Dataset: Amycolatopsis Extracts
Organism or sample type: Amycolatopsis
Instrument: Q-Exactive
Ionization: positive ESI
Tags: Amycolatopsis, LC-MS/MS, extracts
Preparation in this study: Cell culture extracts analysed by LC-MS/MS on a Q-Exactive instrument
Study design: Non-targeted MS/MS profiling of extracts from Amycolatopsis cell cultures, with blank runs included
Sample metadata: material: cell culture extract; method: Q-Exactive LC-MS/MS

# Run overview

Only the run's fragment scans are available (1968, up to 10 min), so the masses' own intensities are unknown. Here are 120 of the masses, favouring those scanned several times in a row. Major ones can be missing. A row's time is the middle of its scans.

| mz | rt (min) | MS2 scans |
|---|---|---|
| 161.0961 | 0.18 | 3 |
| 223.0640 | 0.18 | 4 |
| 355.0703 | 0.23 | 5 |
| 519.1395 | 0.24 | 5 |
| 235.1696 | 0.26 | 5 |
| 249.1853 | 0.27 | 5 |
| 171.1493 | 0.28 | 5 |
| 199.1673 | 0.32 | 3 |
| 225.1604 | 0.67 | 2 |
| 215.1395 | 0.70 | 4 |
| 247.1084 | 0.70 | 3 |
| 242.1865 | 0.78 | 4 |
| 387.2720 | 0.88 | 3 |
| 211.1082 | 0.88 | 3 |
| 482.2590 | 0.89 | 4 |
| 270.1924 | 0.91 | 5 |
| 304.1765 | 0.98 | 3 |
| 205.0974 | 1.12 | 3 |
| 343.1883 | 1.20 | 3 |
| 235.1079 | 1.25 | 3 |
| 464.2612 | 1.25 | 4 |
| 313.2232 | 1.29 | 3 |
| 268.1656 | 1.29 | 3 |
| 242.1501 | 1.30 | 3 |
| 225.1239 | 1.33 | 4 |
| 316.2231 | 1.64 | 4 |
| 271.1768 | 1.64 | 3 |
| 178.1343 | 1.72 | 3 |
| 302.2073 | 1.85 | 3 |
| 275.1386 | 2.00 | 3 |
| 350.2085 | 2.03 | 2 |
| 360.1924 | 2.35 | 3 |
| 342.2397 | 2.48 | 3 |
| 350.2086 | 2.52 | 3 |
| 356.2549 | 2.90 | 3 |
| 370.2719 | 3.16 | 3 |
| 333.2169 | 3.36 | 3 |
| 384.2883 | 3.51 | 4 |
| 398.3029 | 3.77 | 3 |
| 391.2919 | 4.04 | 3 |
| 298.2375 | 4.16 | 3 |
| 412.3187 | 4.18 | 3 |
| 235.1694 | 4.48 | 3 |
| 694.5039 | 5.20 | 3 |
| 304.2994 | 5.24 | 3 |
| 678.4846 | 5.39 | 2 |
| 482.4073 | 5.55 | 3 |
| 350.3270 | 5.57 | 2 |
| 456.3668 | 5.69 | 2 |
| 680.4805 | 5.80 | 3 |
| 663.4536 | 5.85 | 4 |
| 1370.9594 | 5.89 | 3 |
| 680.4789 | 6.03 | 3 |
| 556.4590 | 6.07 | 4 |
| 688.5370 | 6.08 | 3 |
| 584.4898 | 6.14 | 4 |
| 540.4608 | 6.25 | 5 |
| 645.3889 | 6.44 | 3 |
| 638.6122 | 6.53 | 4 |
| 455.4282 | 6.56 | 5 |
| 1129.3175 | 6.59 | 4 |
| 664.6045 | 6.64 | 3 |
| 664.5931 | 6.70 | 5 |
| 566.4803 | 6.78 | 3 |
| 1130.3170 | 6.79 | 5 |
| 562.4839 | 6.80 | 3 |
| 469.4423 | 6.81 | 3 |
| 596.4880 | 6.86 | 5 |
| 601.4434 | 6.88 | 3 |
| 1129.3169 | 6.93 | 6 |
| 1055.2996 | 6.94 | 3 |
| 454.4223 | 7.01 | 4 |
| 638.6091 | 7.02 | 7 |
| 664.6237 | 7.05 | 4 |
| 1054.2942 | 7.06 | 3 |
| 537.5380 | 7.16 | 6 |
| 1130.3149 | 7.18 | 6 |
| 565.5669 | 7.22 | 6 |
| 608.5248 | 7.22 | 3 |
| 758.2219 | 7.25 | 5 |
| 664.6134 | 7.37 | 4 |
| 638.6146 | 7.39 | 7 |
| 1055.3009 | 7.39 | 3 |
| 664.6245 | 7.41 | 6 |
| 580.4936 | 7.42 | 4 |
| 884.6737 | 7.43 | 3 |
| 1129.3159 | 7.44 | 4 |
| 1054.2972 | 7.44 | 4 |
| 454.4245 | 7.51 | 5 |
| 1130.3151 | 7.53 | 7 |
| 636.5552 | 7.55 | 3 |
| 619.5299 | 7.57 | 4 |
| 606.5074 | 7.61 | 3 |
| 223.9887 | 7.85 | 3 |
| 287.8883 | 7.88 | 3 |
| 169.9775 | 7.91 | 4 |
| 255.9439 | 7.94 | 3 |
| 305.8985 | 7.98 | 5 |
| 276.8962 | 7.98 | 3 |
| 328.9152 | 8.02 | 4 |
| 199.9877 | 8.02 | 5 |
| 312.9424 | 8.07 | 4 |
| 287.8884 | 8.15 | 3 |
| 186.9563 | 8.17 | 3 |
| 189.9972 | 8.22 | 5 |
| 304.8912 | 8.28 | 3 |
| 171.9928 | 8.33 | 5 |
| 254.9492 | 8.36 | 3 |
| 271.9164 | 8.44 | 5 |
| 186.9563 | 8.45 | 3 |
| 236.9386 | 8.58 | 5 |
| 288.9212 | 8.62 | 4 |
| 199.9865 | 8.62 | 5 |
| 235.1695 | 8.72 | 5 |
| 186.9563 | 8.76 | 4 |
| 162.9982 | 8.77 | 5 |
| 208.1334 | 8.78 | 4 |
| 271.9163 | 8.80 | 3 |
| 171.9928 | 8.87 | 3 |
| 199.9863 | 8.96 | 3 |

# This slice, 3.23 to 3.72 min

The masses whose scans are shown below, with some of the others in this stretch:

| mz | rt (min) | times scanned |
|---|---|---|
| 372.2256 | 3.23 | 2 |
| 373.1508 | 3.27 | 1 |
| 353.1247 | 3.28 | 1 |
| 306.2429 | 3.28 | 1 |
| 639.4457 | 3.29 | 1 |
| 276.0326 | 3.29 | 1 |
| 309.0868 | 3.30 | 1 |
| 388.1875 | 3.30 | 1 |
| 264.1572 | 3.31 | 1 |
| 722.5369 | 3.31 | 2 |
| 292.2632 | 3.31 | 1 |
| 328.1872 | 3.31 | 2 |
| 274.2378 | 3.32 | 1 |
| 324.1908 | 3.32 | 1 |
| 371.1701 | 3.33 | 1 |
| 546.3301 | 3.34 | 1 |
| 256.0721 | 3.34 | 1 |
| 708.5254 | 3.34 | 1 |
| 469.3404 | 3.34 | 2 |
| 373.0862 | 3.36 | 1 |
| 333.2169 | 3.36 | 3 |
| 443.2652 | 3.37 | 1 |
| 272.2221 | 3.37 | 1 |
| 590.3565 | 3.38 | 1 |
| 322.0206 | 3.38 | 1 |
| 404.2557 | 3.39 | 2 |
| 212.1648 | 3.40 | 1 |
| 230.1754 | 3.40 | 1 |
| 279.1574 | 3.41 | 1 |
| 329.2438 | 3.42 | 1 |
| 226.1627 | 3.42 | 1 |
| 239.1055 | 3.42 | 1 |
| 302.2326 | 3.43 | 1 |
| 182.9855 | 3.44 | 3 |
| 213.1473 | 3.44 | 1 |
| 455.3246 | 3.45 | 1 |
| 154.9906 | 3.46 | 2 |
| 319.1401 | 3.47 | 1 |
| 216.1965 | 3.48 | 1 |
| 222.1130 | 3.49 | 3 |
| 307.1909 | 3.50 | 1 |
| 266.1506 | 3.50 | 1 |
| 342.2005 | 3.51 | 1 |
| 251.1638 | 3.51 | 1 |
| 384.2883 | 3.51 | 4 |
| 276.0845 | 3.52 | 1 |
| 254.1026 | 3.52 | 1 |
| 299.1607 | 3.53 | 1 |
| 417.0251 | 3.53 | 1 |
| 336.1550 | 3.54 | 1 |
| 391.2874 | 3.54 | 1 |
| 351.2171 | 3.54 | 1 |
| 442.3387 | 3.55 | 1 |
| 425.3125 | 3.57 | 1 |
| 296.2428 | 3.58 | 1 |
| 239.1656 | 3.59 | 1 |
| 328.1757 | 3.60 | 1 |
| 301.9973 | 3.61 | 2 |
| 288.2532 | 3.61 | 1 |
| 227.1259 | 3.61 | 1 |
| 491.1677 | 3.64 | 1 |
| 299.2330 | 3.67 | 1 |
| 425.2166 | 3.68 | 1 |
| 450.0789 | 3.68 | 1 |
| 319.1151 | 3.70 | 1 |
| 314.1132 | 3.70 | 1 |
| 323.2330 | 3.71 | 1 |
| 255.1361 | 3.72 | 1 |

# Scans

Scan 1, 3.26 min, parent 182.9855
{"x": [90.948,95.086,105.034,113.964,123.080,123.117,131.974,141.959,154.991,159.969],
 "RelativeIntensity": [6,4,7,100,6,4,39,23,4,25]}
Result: Reads as inorganic or metal-containing ion.

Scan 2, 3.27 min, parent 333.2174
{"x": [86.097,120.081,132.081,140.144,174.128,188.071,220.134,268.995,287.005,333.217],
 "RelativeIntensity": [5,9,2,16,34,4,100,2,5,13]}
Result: Tentative composition C19H29N2O3+. Another ion of the same compound would help confirm this.
Assigned peaks:
  86.097 C5H12N+
  120.081 C8H10N+
  140.144 C9H18N+
  174.128 C12H16N+
  220.134 C13H18NO2+
  333.217 precursor

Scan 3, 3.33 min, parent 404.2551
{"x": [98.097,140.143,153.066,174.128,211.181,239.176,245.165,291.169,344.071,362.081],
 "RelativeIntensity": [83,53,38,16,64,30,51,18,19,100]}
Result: By mass alone: 174.128 C12H16N+, 140.143 C9H18N+, 98.097 C6H12N+.

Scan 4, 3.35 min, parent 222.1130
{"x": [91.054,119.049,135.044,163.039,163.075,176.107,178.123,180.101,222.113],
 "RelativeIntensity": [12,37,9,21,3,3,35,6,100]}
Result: Ion formula C12H16NO3+; adduct and structure open.
Assigned peaks:
  91.054 C7H7+
  119.049 C8H7O+
  135.044 C8H7O2+ (loss of C4H9NO)
  163.039 C9H7O3+ (loss of C3H9N)
  163.075 C10H11O2+ (loss of C2H5NO)
  176.107 C11H14NO+ (loss of CH2O2)
  178.123 C11H16NO+ (loss of CO2)
  222.113 precursor

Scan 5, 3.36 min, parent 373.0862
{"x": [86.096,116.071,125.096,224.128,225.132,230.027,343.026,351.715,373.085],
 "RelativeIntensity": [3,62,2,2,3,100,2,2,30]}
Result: By mass alone: 116.071 C5H10NO2+. Tentative formulas, best first: C18H17N2O5S+, score 0.22.

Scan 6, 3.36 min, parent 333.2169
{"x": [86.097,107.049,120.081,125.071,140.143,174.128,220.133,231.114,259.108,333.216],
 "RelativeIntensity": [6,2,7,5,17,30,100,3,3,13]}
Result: Tentative formulas, best first: C19H29N2O3+, score 0.83. Top candidate: [M+H]+ of C19H28N2O3. If C19H29N2O3+: assigned ions: 220.133 C13H18NO2+, 174.128 C12H16N+, 140.143 C9H18N+, 125.071 C6H9N2O+, 120.081 C8H10N+, 86.097 C5H12N+.

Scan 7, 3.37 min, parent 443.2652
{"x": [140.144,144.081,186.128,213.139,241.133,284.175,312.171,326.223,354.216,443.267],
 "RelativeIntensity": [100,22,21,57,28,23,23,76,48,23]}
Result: Likely formula C24H34N4O4 ([M+H]+, ion C24H35N4O4+).
Assigned peaks:
  140.144 C9H18N+
  144.081 C10H10N+
  186.128 C13H16N+
  213.139 C14H17N2+
  241.133 C15H17N2O+
  284.175 C17H22N3O+
  312.171 C18H22N3O2+
  326.223 C20H28N3O+
  354.216 C21H28N3O2+ (loss of C3H7NO2)
  443.267 precursor

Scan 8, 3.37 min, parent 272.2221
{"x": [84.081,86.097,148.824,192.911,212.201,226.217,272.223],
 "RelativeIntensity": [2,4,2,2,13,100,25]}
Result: Likely formula C15H29NO3 ([M+H]+, ion C15H30NO3+).
Assigned peaks:
  212.201 C13H26NO+ (loss of C2H4O2)
  226.217 C14H28NO+ (loss of CH2O2)
  272.223 precursor

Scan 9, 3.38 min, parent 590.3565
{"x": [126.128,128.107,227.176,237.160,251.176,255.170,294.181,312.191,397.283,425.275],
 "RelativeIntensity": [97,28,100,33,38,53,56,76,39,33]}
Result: By mass alone: 126.128 C8H16N+.

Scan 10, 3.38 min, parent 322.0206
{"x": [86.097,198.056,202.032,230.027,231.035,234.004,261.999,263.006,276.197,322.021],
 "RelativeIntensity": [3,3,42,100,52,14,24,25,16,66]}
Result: Tentative composition C14H12NO4S2+.
Assigned peaks:
  202.032 C11H8NOS+
  230.027 C12H8NO2S+ (loss of C2H4O2S)
  231.035 C12H9NO2S+•
  234.004 C11H8NOS2+ (loss of C3H4O3)
  261.999 C12H8NO2S2+ (loss of C2H4O2)
  263.006 C12H9NO2S2+•
  322.021 precursor
Chance of each structure for C14H11NO4S2 [M+H]+:
  O=C(O)CSc1c2c(c3ccccc3c1O)NC(=O)CS2, p=0.36
  O=C1OC(c2cccc([N+](=O)[O-])c2)C=CC1=C1SCCS1, p=0.10
  O=C1OC(c2ccc([N+](=O)[O-])cc2)C=CC1=C1SCCS1, p=0.05
  something else, p=0.49

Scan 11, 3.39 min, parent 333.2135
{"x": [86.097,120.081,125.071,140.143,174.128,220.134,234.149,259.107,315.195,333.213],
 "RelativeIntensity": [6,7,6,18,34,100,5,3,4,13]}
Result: Tentative formulas, best first: C14H29N4O5+, score 0.69. Top candidate: [M+H]+ of C14H28N4O5. If C14H29N4O5+: assigned ions: 220.134 C13H18NO2+, 174.128 C12H16N+, 140.143 C9H18N+, 125.071 C6H9N2O+, 120.081 C8H10N+, 86.097 C5H12N+.

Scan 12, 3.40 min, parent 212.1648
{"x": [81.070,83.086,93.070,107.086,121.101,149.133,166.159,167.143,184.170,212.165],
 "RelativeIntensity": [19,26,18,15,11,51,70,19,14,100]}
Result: Ion formula C12H22NO2+; adduct and structure open.
Assigned peaks:
  81.070 C6H9+
  83.086 C6H11+
  93.070 C7H9+
  107.086 C8H11+
  121.101 C9H13+ (loss of C3H9NO2)
  149.133 C11H17+ (loss of CH5NO2)
  166.159 C11H20N+ (loss of CH2O2)
  167.143 C11H19O+ (loss of CH3NO)
  184.170 C11H22NO+ (loss of CO)
  212.165 precursor

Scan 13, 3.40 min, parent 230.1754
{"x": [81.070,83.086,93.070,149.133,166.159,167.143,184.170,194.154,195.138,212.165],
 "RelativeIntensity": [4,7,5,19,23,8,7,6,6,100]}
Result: Likely formula C12H23NO3 ([M+H]+, ion C12H24NO3+). Class: Fatty Acyls.
Assigned peaks:
  81.070 C6H9+
  83.086 C6H11+
  93.070 C7H9+
  149.133 C11H17+
  166.159 C11H20N+ (loss of CH2O2 + H2O)
  167.143 C11H19O+ (loss of CH5NO2)
  184.170 C11H22NO+ (loss of CH2O2)
  194.154 C12H20NO+ (loss of 2 H2O)
  195.138 C12H19O2+ (loss of H2O + NH3)
  212.165 C12H22NO2+ (loss of H2O)
Chance of each structure for C12H23NO3 [M+H]+:
  12-amino-12-oxododecanoic acid, NC(=O)CCCCCCCCCCC(=O)O (in silico), p=0.21
  something else, p=0.79

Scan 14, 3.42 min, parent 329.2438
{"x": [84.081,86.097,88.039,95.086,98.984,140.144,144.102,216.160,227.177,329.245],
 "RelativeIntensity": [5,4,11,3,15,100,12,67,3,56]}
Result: Ion formula C17H33N2O4+; adduct and structure open. A better scan would help confirm this.
Assigned peaks:
  84.081 C5H10N+
  88.039 C3H6NO2+
  140.144 C9H18N+
  144.102 C7H14NO2+
  216.160 C11H22NO3+
  329.245 precursor

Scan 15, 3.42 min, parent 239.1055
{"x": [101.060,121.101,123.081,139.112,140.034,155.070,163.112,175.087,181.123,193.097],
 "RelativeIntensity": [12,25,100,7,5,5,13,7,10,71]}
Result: Ion formula C16H15O2+; adduct and structure open. A better scan would help confirm this.
Assigned peaks:
  101.060 C5H9O2+
  123.081 C8H11O+
Chance of each structure for C16H14O2 [M+H]+:
  CC1=CC(=CC=C2C=CC(=O)C(C)=C2)C=CC1=O, p=0.17
  CC1=C(C)C(=O)C2=C(C#CCCCCC#C2)C1=O, p=0.08
  3,6,9-trimethyl-4H-phenalene-1,2-dione, CC1=CCC2=C(C)C(=O)C(=O)c3c(C)ccc1c32, p=0.06
  7-hydroxy-9,9-dimethylanthracen-2-one, CC1(C)C2=CC(=O)C=CC2=Cc2ccc(O)cc21, p=0.03
  something else, p=0.66

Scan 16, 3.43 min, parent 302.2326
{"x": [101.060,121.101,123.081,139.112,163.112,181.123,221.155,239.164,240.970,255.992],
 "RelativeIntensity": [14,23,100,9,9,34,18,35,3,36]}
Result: Likely formula C16H28O4 ([M+NH4]+, ion C16H32NO4+).
Assigned peaks:
  101.060 C5H9O2+
  121.101 C9H13+
  123.081 C8H11O+
  139.112 C9H15O+
  163.112 C11H15O+
  221.155 C14H21O2+
  239.164 C14H23O3+

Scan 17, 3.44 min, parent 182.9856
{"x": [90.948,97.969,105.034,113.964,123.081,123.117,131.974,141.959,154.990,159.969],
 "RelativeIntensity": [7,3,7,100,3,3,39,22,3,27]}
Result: Reads as inorganic or metal-containing ion.

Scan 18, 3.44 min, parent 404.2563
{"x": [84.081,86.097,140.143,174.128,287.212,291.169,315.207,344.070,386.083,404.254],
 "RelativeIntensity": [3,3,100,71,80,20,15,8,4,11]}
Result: By mass alone: 174.128 C12H16N+, 140.143 C9H18N+.

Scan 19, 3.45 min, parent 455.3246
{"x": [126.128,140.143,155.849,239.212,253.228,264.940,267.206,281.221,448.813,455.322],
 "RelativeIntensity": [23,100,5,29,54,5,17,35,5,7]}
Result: By mass alone: 140.143 C9H18N+, 126.128 C8H16N+.

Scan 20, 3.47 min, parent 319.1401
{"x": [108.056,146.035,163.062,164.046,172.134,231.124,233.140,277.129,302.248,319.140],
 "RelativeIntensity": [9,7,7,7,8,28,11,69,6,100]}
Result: Likely formula C15H18N4O4 ([M+H]+, ion C15H19N4O4+).
Assigned peaks:
  108.056 C5H6N3+
  146.035 C7H4N3O+
  163.062 C7H7N4O+
  164.046 C7H6N3O2+
  231.124 C12H15N4O+ (loss of C3H4O3)
  233.140 C12H17N4O+ (loss of C3H2O3)
  277.129 C13H17N4O3+ (loss of C2H2O)
  319.140 precursor

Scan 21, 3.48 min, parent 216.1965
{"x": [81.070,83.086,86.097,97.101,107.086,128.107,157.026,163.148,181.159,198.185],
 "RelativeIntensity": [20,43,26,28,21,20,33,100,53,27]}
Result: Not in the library, but it fragments like 3-hydroxylauric acid (CCCCCCCCCC(O)CC(=O)O) offset by -0.9840 = +HN -O. Likely C12H25NO2, observed as [M+H]+. The link is tentative.
Assigned peaks:
  81.070 C6H9+
  83.086 C6H11+
  97.101 C7H13+
  107.086 C8H11+
  128.107 C7H14NO+ (loss of C5H12O)
  163.148 C12H19+ (loss of 2 H2O + NH3)
  181.159 C12H21O+ (loss of H2O + NH3)
  198.185 C12H24NO+ (loss of H2O)

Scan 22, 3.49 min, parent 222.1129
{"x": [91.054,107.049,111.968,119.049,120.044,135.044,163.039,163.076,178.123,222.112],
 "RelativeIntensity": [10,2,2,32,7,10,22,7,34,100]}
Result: Ion formula C12H16NO3+; adduct and structure open.
Assigned peaks:
  91.054 C7H7+
  107.049 C7H7O+
  119.049 C8H7O+
  120.044 C7H6NO+
  135.044 C8H7O2+ (loss of C4H9NO)
  163.039 C9H7O3+ (loss of C3H9N)
  163.076 C10H11O2+ (loss of C2H5NO)
  178.123 C11H16NO+ (loss of CO2)
  222.112 precursor

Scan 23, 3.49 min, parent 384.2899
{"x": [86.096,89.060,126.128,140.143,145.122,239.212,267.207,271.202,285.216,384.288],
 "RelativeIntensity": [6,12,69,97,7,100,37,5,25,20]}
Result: Tentative composition C25H38NO2+. Another ion of the same compound would help confirm this.
Assigned peaks:
  86.096 C5H12N+
  126.128 C8H16N+
  140.143 C9H18N+
  145.122 C8H17O2+
  384.288 precursor

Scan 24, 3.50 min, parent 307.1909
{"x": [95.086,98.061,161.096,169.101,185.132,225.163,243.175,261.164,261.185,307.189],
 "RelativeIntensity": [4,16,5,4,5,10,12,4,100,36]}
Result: Ion formula C18H27O4+; adduct and structure open.
Assigned peaks:
  161.096 C11H13O+
  185.132 C14H17+
  225.163 C17H21+
  243.175 C17H23O+ (loss of CH2O2 + H2O)
  261.185 C17H25O2+ (loss of CH2O2)
  307.189 precursor

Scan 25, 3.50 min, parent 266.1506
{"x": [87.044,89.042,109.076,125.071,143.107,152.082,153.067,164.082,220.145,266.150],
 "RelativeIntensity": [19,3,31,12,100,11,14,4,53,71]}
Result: Tentative composition C13H20N3O3+.
Assigned peaks:
  87.044 C4H7O2+
  109.076 C6H9N2+
  125.071 C6H9N2O+
  143.107 C8H15O2+
  152.082 C7H10N3O+
  153.067 C7H9N2O2+
  220.145 C12H18N3O+ (loss of CH2O2)
  266.150 precursor

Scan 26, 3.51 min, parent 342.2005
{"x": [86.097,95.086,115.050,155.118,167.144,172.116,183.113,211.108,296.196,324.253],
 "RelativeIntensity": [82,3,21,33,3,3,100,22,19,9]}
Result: Ion formula C16H28N3O5+; adduct and structure open.
Assigned peaks:
  86.097 C5H12N+
  115.050 C4H7N2O2+
  155.118 C8H15N2O+
  183.113 C9H15N2O2+
  211.108 C10H15N2O3+
  296.196 C15H26N3O3+ (loss of CH2O2)

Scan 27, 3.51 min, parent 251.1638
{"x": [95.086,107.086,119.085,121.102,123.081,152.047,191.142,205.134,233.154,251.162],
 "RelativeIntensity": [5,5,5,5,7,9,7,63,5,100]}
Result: Neutral losses: C2H4O2 to 191.142. By mass alone: 123.081 C8H11O+, 119.085 C9H11+, 107.086 C8H11+, 95.086 C7H11+.

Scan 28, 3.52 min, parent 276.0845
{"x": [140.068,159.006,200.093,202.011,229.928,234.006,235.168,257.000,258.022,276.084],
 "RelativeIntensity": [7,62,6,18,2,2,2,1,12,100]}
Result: Likely formula C12H15NO5 ([M+Na]+, ion C12H15NNaO5+).
Assigned peaks:
  140.068 C5H11NNaO2+
  159.006 C7H4NaO3+
  202.011 C8H5NNaO4+ (loss of C4H10O)
  276.084 precursor
Chance of each structure for C12H15NO5 [M+Na]+:
  2-[(2,4-dihydroxybenzoyl)amino]-3-methylbutanoic acid, CC(C)C(NC(=O)c1ccc(O)cc1O)C(=O)O, p=0.13
  something else, p=0.87

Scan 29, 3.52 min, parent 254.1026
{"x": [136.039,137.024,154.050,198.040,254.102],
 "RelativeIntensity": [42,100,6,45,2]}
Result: Appears at about the same time as scan 28, and together they fit one molecule, C12H15NO5, as [M+Na]+ there and [M+H]+ here. The ion is then C12H16NO5+.
Assigned peaks:
  136.039 C7H6NO2+
  137.024 C7H5O3+
  154.050 C7H8NO3+
  198.040 C8H8NO5+ (loss of C4H8)
  254.102 precursor

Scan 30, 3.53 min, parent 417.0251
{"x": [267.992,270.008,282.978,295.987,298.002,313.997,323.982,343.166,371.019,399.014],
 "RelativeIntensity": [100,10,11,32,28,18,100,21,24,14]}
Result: Neutral losses: H2O to 399.014, CH2O2 to 371.019. Tentative formulas, best first: C14H13N2O11S+, score 0.12.

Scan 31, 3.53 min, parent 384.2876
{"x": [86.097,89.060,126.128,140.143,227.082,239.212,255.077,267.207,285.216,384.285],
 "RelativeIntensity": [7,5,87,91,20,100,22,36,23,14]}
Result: Tentative composition C20H38N3O4+. A better scan would help confirm this.
Assigned peaks:
  86.097 C5H12N+
  126.128 C8H16N+
  140.143 C9H18N+
  239.212 C14H27N2O+
  267.207 C15H27N2O2+
  285.216 C15H29N2O3+ (loss of C5H9NO)
  384.285 precursor

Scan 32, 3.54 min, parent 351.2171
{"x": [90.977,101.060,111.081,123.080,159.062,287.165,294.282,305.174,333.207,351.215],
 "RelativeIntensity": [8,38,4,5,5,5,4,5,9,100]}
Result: Ion formula C20H31O5+; adduct and structure open.
Assigned peaks:
  101.060 C5H9O2+
  111.081 C7H11O+
  123.080 C8H11O+
  287.165 C18H23O3+
  305.174 C18H25O4+ (loss of C2H6O)
  333.207 C20H29O4+ (loss of H2O)
  351.215 precursor

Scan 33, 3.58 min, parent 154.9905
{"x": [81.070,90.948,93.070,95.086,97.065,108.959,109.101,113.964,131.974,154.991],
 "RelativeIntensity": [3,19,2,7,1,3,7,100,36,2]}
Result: Reads as iron adduct ion (FeC4H7N2O+).

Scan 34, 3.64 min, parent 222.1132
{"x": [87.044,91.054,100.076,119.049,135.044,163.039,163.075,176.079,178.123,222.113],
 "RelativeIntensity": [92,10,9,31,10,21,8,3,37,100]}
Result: Ion formula C12H16NO3+; adduct and structure open.
Assigned peaks:
  87.044 C4H7O2+
  91.054 C7H7+
  100.076 C5H10NO+
  119.049 C8H7O+
  135.044 C8H7O2+ (loss of C4H9NO)
  163.039 C9H7O3+ (loss of C3H9N)
  163.075 C10H11O2+ (loss of C2H5NO)
  178.123 C11H16NO+ (loss of CO2)
  222.113 precursor

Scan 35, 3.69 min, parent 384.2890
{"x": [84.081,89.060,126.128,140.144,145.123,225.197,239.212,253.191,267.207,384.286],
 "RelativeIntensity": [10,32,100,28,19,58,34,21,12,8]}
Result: By mass alone: 145.123 C8H17O2+, 140.144 C9H18N+, 126.128 C8H16N+, 89.060 C4H9O2+, 84.081 C5H10N+.

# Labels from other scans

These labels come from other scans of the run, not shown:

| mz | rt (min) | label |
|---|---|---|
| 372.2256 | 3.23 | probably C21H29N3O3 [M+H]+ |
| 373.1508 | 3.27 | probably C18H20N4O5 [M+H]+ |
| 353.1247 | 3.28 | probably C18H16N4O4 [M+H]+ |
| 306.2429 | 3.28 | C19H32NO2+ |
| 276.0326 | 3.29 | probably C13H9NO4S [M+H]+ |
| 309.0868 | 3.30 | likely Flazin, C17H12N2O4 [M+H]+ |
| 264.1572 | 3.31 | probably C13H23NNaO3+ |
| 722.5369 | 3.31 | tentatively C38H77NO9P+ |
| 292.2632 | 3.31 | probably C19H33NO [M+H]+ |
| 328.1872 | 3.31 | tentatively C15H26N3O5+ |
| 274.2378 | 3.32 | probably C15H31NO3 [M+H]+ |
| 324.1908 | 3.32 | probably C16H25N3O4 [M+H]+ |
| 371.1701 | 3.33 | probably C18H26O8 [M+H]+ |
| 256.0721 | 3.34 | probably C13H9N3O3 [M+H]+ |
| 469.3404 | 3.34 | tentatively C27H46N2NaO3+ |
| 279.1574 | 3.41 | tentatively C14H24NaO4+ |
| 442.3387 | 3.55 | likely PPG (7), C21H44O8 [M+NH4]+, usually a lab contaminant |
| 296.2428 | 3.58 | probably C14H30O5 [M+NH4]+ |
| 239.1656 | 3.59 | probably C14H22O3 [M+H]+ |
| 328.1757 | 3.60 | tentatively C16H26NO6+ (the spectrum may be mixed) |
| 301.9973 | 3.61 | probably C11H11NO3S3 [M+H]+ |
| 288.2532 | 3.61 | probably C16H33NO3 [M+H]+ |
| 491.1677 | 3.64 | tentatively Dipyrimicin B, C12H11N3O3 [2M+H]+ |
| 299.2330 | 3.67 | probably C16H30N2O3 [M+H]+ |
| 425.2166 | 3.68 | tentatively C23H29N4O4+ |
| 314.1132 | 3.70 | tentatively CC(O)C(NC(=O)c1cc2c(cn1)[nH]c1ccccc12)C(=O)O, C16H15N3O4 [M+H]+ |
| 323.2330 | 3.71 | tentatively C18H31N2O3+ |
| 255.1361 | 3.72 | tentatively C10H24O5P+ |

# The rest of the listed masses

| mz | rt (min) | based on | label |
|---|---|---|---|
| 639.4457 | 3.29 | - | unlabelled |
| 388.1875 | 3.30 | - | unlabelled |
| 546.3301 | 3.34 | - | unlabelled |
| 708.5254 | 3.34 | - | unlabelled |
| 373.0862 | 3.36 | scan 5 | unlabelled |
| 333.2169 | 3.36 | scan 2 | tentatively C19H29N2O3+ |
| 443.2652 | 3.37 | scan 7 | probably C24H34N4O4 [M+H]+ |
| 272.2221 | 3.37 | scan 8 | probably C15H29NO3 [M+H]+ |
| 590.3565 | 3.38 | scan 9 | unlabelled |
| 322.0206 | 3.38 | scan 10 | tentatively C14H12NO4S2+ |
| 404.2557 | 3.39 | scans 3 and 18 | unlabelled |
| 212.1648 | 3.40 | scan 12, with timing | probably [M+H-H2O]+ of the molecule that gives 230.1754 (C12H23NO3) |
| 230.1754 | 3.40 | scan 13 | probably C12H23NO3 [M+H]+ |
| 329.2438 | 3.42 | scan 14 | probably C17H33N2O4+ |
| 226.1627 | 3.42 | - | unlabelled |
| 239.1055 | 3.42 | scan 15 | probably C16H15O2+ |
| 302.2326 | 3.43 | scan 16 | probably C16H28O4 [M+NH4]+ |
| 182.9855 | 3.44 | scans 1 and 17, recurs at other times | probably an inorganic or metal-containing ion (perhaps background, or a peak's tail) |
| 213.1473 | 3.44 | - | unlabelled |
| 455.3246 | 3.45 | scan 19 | unlabelled |
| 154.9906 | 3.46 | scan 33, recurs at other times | probably an iron adduct ion (perhaps background, or a peak's tail) |
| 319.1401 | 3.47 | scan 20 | probably C15H18N4O4 [M+H]+ |
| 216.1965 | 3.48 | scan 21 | probably C12H25NO2 [M+H]+ |
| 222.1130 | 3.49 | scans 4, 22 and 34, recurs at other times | C12H16NO3+ (perhaps background, or a peak's tail) |
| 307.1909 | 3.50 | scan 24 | C18H27O4+ |
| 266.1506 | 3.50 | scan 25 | tentatively C13H20N3O3+ |
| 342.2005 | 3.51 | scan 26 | C16H28N3O5+ |
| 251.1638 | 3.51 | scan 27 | unlabelled |
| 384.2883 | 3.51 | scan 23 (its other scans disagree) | tentatively C25H38NO2+ |
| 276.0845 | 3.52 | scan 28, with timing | probably [M+Na]+ of the molecule that gives 254.1026 (C12H15NO5) |
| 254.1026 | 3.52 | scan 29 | probably C12H15NO5 [M+H]+ |
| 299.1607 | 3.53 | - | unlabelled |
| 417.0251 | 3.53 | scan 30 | unlabelled |
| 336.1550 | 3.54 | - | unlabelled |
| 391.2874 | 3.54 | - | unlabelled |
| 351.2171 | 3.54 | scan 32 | C20H31O5+ |
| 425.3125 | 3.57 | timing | probably [M+H]+ of the molecule that gives 442.3387 (likely PPG (7)), usually a lab contaminant |
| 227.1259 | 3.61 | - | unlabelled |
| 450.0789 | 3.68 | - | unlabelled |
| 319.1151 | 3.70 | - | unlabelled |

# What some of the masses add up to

- At 3.40 min, 2 masses probably come from one molecule, C12H23NO3: 230.1754 [M+H]+ and 212.1648 [M+H-H2O]+.
- At 3.52 min, 2 masses probably come from one molecule, C12H15NO5: 254.1026 [M+H]+ and 276.0845 [M+Na]+.
- At 3.55 min, 2 masses probably come from one molecule, likely PPG (7) (C21H44O8), usually a lab contaminant: 442.3387 [M+NH4]+ and 425.3125 [M+H]+.